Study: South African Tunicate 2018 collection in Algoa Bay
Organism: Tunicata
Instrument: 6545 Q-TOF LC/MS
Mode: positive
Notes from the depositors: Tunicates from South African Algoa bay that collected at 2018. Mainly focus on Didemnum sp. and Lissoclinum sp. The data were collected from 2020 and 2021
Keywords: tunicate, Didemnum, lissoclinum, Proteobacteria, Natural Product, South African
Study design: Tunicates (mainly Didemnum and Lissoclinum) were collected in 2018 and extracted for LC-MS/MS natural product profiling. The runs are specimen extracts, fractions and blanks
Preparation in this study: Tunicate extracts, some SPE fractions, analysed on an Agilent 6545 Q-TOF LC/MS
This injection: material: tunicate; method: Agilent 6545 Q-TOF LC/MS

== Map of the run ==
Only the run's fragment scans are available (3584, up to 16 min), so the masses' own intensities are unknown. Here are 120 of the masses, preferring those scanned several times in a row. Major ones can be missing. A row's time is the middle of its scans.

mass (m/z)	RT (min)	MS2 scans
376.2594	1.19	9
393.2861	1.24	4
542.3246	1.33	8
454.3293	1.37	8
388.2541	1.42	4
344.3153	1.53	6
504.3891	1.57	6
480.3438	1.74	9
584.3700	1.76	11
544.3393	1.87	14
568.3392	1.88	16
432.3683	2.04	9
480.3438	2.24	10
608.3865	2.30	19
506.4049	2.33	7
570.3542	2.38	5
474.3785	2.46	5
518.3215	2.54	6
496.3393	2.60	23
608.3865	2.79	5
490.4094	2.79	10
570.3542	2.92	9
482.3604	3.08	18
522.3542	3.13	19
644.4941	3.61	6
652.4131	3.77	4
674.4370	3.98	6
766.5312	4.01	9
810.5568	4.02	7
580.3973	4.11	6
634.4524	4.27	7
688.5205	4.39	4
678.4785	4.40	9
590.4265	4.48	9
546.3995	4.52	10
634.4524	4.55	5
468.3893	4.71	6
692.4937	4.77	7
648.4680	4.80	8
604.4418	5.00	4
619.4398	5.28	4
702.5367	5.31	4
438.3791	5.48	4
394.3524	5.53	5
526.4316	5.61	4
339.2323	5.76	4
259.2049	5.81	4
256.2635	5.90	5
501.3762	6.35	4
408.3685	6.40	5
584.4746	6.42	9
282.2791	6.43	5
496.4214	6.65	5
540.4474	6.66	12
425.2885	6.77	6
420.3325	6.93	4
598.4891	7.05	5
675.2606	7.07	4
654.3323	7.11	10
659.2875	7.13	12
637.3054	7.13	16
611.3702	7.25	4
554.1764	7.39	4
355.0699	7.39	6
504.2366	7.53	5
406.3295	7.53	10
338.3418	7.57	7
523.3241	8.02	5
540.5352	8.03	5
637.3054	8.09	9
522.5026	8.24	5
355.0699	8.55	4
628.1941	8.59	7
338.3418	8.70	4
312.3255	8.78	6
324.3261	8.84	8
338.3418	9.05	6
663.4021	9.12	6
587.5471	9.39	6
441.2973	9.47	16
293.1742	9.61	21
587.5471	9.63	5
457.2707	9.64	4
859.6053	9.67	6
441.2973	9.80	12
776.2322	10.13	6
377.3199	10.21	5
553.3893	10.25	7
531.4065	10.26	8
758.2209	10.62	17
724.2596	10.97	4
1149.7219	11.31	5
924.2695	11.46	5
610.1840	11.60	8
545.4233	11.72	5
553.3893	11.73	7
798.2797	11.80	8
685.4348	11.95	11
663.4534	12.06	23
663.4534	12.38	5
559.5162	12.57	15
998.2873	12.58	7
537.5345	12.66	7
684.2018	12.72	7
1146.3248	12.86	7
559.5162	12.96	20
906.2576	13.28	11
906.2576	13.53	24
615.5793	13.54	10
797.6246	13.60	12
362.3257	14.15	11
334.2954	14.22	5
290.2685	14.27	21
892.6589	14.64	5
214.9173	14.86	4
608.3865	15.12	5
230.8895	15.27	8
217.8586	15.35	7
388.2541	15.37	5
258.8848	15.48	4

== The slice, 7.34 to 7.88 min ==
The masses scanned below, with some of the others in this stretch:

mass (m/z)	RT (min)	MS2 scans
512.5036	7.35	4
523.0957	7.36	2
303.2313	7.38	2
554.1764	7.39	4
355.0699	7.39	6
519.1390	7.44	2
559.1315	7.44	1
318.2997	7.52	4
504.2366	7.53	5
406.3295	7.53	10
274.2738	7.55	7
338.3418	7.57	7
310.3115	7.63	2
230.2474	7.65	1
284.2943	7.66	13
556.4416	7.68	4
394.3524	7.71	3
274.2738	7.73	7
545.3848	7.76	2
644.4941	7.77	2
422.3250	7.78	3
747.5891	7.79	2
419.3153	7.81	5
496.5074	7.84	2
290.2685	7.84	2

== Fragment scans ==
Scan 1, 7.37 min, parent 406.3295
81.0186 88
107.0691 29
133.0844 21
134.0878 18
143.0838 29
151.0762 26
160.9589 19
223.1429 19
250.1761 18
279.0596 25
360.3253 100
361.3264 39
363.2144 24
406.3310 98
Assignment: Precursor loses CH2O2 to 360.3253.

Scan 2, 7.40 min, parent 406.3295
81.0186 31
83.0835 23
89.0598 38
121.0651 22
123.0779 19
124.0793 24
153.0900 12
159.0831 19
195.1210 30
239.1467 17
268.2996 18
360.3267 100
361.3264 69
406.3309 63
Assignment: Low-mass fragments fit 121.0651 C8H9O+, 89.0598 C4H9O2+. Commonly read as 89.0598 (polyethylene glycol unit), though other structures fit.

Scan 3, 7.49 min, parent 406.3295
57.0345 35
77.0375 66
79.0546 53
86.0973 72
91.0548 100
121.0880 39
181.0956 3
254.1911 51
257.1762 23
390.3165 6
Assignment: Tentative composition C23H45NNaO3+. Another ion of the same compound would help confirm this.
Assigned peaks: 121.0880 C8H11N+• | 91.0548 C7H7+ | 86.0973 C5H12N+ | 79.0546 C6H7+ | 77.0375 C6H5+

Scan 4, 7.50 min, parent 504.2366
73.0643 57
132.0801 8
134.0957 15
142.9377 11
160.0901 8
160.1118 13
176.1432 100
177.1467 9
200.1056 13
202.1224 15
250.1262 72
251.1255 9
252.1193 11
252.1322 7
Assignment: Low-mass fragments fit 160.1118 C11H14N+, 134.0957 C9H12N+, 132.0801 C9H10N+.

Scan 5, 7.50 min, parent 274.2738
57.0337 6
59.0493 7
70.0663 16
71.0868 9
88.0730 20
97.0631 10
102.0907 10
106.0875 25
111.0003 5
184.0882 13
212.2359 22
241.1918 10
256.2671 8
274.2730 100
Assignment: Ion formula C16H36NO2+; adduct and structure open.

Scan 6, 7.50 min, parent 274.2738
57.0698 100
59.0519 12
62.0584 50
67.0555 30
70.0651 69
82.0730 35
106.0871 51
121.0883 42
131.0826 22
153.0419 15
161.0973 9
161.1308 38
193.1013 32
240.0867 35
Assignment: Ion C16H36NO2+, likely [M+H]+ of C16H35NO2; structure open.

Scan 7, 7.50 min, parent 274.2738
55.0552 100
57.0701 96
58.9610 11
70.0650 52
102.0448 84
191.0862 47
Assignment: Ion formula C16H36NO2+; adduct and structure open.

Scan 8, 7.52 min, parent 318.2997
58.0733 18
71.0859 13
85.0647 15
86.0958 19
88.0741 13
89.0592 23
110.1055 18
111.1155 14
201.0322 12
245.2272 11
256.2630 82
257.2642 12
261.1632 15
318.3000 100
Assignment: Ion formula C18H40NO3+; adduct and structure open.

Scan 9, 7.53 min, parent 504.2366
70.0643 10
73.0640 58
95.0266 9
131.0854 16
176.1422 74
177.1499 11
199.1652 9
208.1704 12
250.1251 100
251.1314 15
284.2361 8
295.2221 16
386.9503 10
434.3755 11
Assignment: Low-mass fragments fit 131.0854 C10H11+, 70.0643 C4H8N+.

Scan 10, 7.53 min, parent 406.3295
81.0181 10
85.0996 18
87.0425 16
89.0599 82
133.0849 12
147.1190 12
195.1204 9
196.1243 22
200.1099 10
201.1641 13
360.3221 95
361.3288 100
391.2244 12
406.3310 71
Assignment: Tentative composition C23H45NNaO3+. Another ion of the same compound would help confirm this.
Assigned peaks: 406.3310 C23H45NNaO3+ (precursor) | 360.3221 C22H43NNaO+ (loss of CH2O2) | 201.1641 C15H21+

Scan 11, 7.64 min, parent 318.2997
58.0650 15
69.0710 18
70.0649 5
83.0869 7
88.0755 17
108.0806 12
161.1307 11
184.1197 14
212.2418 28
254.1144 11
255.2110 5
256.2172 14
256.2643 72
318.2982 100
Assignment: Ion C18H40NO3+, likely [M+H]+ of C18H39NO3; structure open.
Assigned peaks: 318.2982 C18H40NO3+ (precursor) | 256.2643 C16H34NO+ (loss of C2H6O2) | 108.0806 C7H10N+ | 88.0755 C4H10NO+ | 70.0649 C4H8N+ | 58.0650 C3H8N+

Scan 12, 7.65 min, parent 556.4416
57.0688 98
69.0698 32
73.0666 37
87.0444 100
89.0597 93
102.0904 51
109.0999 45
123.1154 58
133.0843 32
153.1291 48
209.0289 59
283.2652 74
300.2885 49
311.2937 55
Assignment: Tentative composition C28H62NO9+.

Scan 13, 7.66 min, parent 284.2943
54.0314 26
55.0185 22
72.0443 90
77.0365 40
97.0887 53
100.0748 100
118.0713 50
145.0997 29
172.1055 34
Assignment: Tentative composition C18H38NO+.
Assigned peaks: 100.0748 C5H10NO+ | 72.0443 C3H6NO+ | 55.0185 C3H3O+

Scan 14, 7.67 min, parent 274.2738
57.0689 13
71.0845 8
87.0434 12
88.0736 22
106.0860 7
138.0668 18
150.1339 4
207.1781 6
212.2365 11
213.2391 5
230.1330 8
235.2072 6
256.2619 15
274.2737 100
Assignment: Ion formula C16H36NO2+; adduct and structure open.

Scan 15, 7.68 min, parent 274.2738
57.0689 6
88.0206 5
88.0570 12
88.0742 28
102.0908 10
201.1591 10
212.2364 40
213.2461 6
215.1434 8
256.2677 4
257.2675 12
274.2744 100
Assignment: Ion formula C16H36NO2+; adduct and structure open.

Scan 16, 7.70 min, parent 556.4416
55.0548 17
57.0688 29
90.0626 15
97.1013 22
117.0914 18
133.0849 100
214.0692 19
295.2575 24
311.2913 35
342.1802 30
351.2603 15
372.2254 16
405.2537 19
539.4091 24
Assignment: Ion C28H62NO9+, likely [M+NH4]+ of C28H58O9; structure open.

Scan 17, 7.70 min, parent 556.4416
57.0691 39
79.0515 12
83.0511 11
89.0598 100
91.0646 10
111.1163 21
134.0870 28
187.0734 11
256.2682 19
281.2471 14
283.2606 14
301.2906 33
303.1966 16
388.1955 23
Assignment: Ion C28H62NO9+, likely [M+NH4]+ of C28H58O9; structure open.
Chance of each structure for C28H58O9 [M+NH4]+: Octaethylene glycol monododecyl ether, CCCCCCCCCCCCOCCOCCOCCOCCOCCOCCOCCOCCO 50% | CCCCCCCCOCCOCCOCCOCCOCCOCCOCCOCCOCCCC 4% | CCCCCCOCCOCCOCCOCCOCCOCCOCCOCCOCCCCCC 4% | CCCCCCCCCCCCC(O)COCCOCCOCCOCCOCCOCCOCCO 4% | something else 38%
Assigned peaks: 303.1966 C19H27O3+ | 281.2471 C18H33O2+ | 111.1163 C8H15+ | 89.0598 C4H9O2+ | 57.0691 C4H9+

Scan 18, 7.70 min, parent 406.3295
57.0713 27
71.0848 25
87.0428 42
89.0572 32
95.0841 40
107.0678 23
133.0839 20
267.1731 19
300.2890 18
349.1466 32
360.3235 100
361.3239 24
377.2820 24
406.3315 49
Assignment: Tentative composition C23H45NNaO3+. Another ion of the same compound would help confirm this.

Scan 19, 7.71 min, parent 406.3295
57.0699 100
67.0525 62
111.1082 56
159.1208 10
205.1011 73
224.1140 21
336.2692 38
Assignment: Tentative composition C23H45NNaO3+. Another ion of the same compound would help confirm this.

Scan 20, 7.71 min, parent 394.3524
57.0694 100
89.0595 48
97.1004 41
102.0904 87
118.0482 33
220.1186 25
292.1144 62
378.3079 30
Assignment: Tentative composition C21H48NO5+. A better scan would help confirm this.
Assigned peaks: 97.1004 C7H13+ | 57.0694 C4H9+

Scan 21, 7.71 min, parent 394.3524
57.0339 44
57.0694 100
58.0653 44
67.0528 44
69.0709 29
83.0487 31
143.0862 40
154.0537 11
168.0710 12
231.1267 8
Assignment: Tentative composition C21H48NO5+. A better scan would help confirm this.
Assigned peaks: 83.0487 C5H7O+ | 57.0694 C4H9+ | 57.0339 C3H5O+

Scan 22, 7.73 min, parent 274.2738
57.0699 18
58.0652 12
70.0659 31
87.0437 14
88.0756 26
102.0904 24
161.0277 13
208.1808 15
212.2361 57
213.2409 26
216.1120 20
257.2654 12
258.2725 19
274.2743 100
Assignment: Tentatively Lauryldiethanolamine, CCCCCCCCCCCCN(CCO)CCO or a related isomer (C16H35NO2, [M+H]+).
Chance of each structure: Lauryldiethanolamine, CCCCCCCCCCCCN(CCO)CCO as [M+H]+ 44% | Palmitic acid, CCCCCCCCCCCCCCCC(=O)O as [M+NH4]+ 33% | something else 23%
Assigned peaks: 274.2743 C16H36NO2+ (precursor) | 212.2361 C14H30N+ (loss of C2H6O2) | 102.0904 C5H12NO+ | 88.0756 C4H10NO+ | 87.0437 C4H7O2+ | 70.0659 C4H8N+ | 58.0652 C3H8N+ | 57.0699 C4H9+

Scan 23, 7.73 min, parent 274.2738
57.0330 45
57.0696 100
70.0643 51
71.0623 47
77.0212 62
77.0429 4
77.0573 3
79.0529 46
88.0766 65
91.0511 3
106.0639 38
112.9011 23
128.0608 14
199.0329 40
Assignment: Ion C16H36NO2+, likely [M+H]+ of C16H35NO2; structure open.

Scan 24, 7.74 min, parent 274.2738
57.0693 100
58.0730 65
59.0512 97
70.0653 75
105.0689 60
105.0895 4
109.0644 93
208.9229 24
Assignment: Ion formula C16H36NO2+; adduct and structure open.

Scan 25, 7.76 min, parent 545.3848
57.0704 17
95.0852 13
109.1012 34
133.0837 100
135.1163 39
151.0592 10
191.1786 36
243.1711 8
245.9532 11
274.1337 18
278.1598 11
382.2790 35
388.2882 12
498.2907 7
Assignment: Low-mass fragments fit 135.1163 C10H15+, 109.1012 C8H13+, 95.0852 C7H11+, 57.0704 C4H9+.

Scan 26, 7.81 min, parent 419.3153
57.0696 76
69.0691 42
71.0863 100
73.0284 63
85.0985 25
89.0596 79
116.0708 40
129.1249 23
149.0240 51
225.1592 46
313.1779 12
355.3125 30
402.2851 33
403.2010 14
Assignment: Ion formula C26H43O4+; adduct and structure open.
Chance of each structure for C26H42O4 [M+H]+: Bis(3,5,5-trimethylhexyl) phthalate, CC(CCOC(=O)c1ccccc1C(=O)OCCC(C)CC(C)(C)C)CC(C)(C)C 17% | Diisononyl phthalate, CC(C)CCCCCCOC(=O)c1ccccc1C(=O)OCCCCCCC(C)C 5% | something else 78%
Assigned peaks: 149.0240 C8H5O3+ | 73.0284 C3H5O2+ | 71.0863 C5H11+ | 69.0691 C5H9+ | 57.0696 C4H9+

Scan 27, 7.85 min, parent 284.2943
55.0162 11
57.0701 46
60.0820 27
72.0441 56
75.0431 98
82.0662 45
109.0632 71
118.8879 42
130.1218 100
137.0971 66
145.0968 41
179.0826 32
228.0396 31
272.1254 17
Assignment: Tentative composition C18H38NO+. Some main peaks are unassigned, so the spectrum may be mixed.

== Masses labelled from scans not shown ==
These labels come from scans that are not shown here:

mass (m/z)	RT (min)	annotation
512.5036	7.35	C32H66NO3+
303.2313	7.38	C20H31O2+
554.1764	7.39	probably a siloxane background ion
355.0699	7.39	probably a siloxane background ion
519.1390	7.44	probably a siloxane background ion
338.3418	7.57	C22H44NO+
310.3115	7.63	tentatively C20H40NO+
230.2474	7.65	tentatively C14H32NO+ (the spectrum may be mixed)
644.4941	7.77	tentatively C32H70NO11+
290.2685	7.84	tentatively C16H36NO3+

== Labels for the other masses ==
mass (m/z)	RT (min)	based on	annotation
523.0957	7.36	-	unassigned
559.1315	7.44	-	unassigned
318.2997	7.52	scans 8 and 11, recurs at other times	probably C18H39NO3 [M+H]+ (perhaps background, or a peak's tail)
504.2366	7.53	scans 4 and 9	unassigned
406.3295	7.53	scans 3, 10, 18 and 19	tentatively C23H45NNaO3+
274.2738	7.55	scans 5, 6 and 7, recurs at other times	probably C16H35NO2 [M+H]+ (perhaps background, or a peak's tail)
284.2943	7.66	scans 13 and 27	tentatively C18H38NO+
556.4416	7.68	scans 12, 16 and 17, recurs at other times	probably C28H58O9 [M+NH4]+ (perhaps background, or a peak's tail)
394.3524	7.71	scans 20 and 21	tentatively C21H48NO5+
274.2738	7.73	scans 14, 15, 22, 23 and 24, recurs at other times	tentatively Lauryldiethanolamine or an isomer, C16H35NO2 [M+H]+, usually a lab contaminant (perhaps background, or a peak's tail)
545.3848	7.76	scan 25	unassigned
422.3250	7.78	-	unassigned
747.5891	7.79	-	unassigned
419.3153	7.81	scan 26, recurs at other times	C26H43O4+ (perhaps background, or a peak's tail)
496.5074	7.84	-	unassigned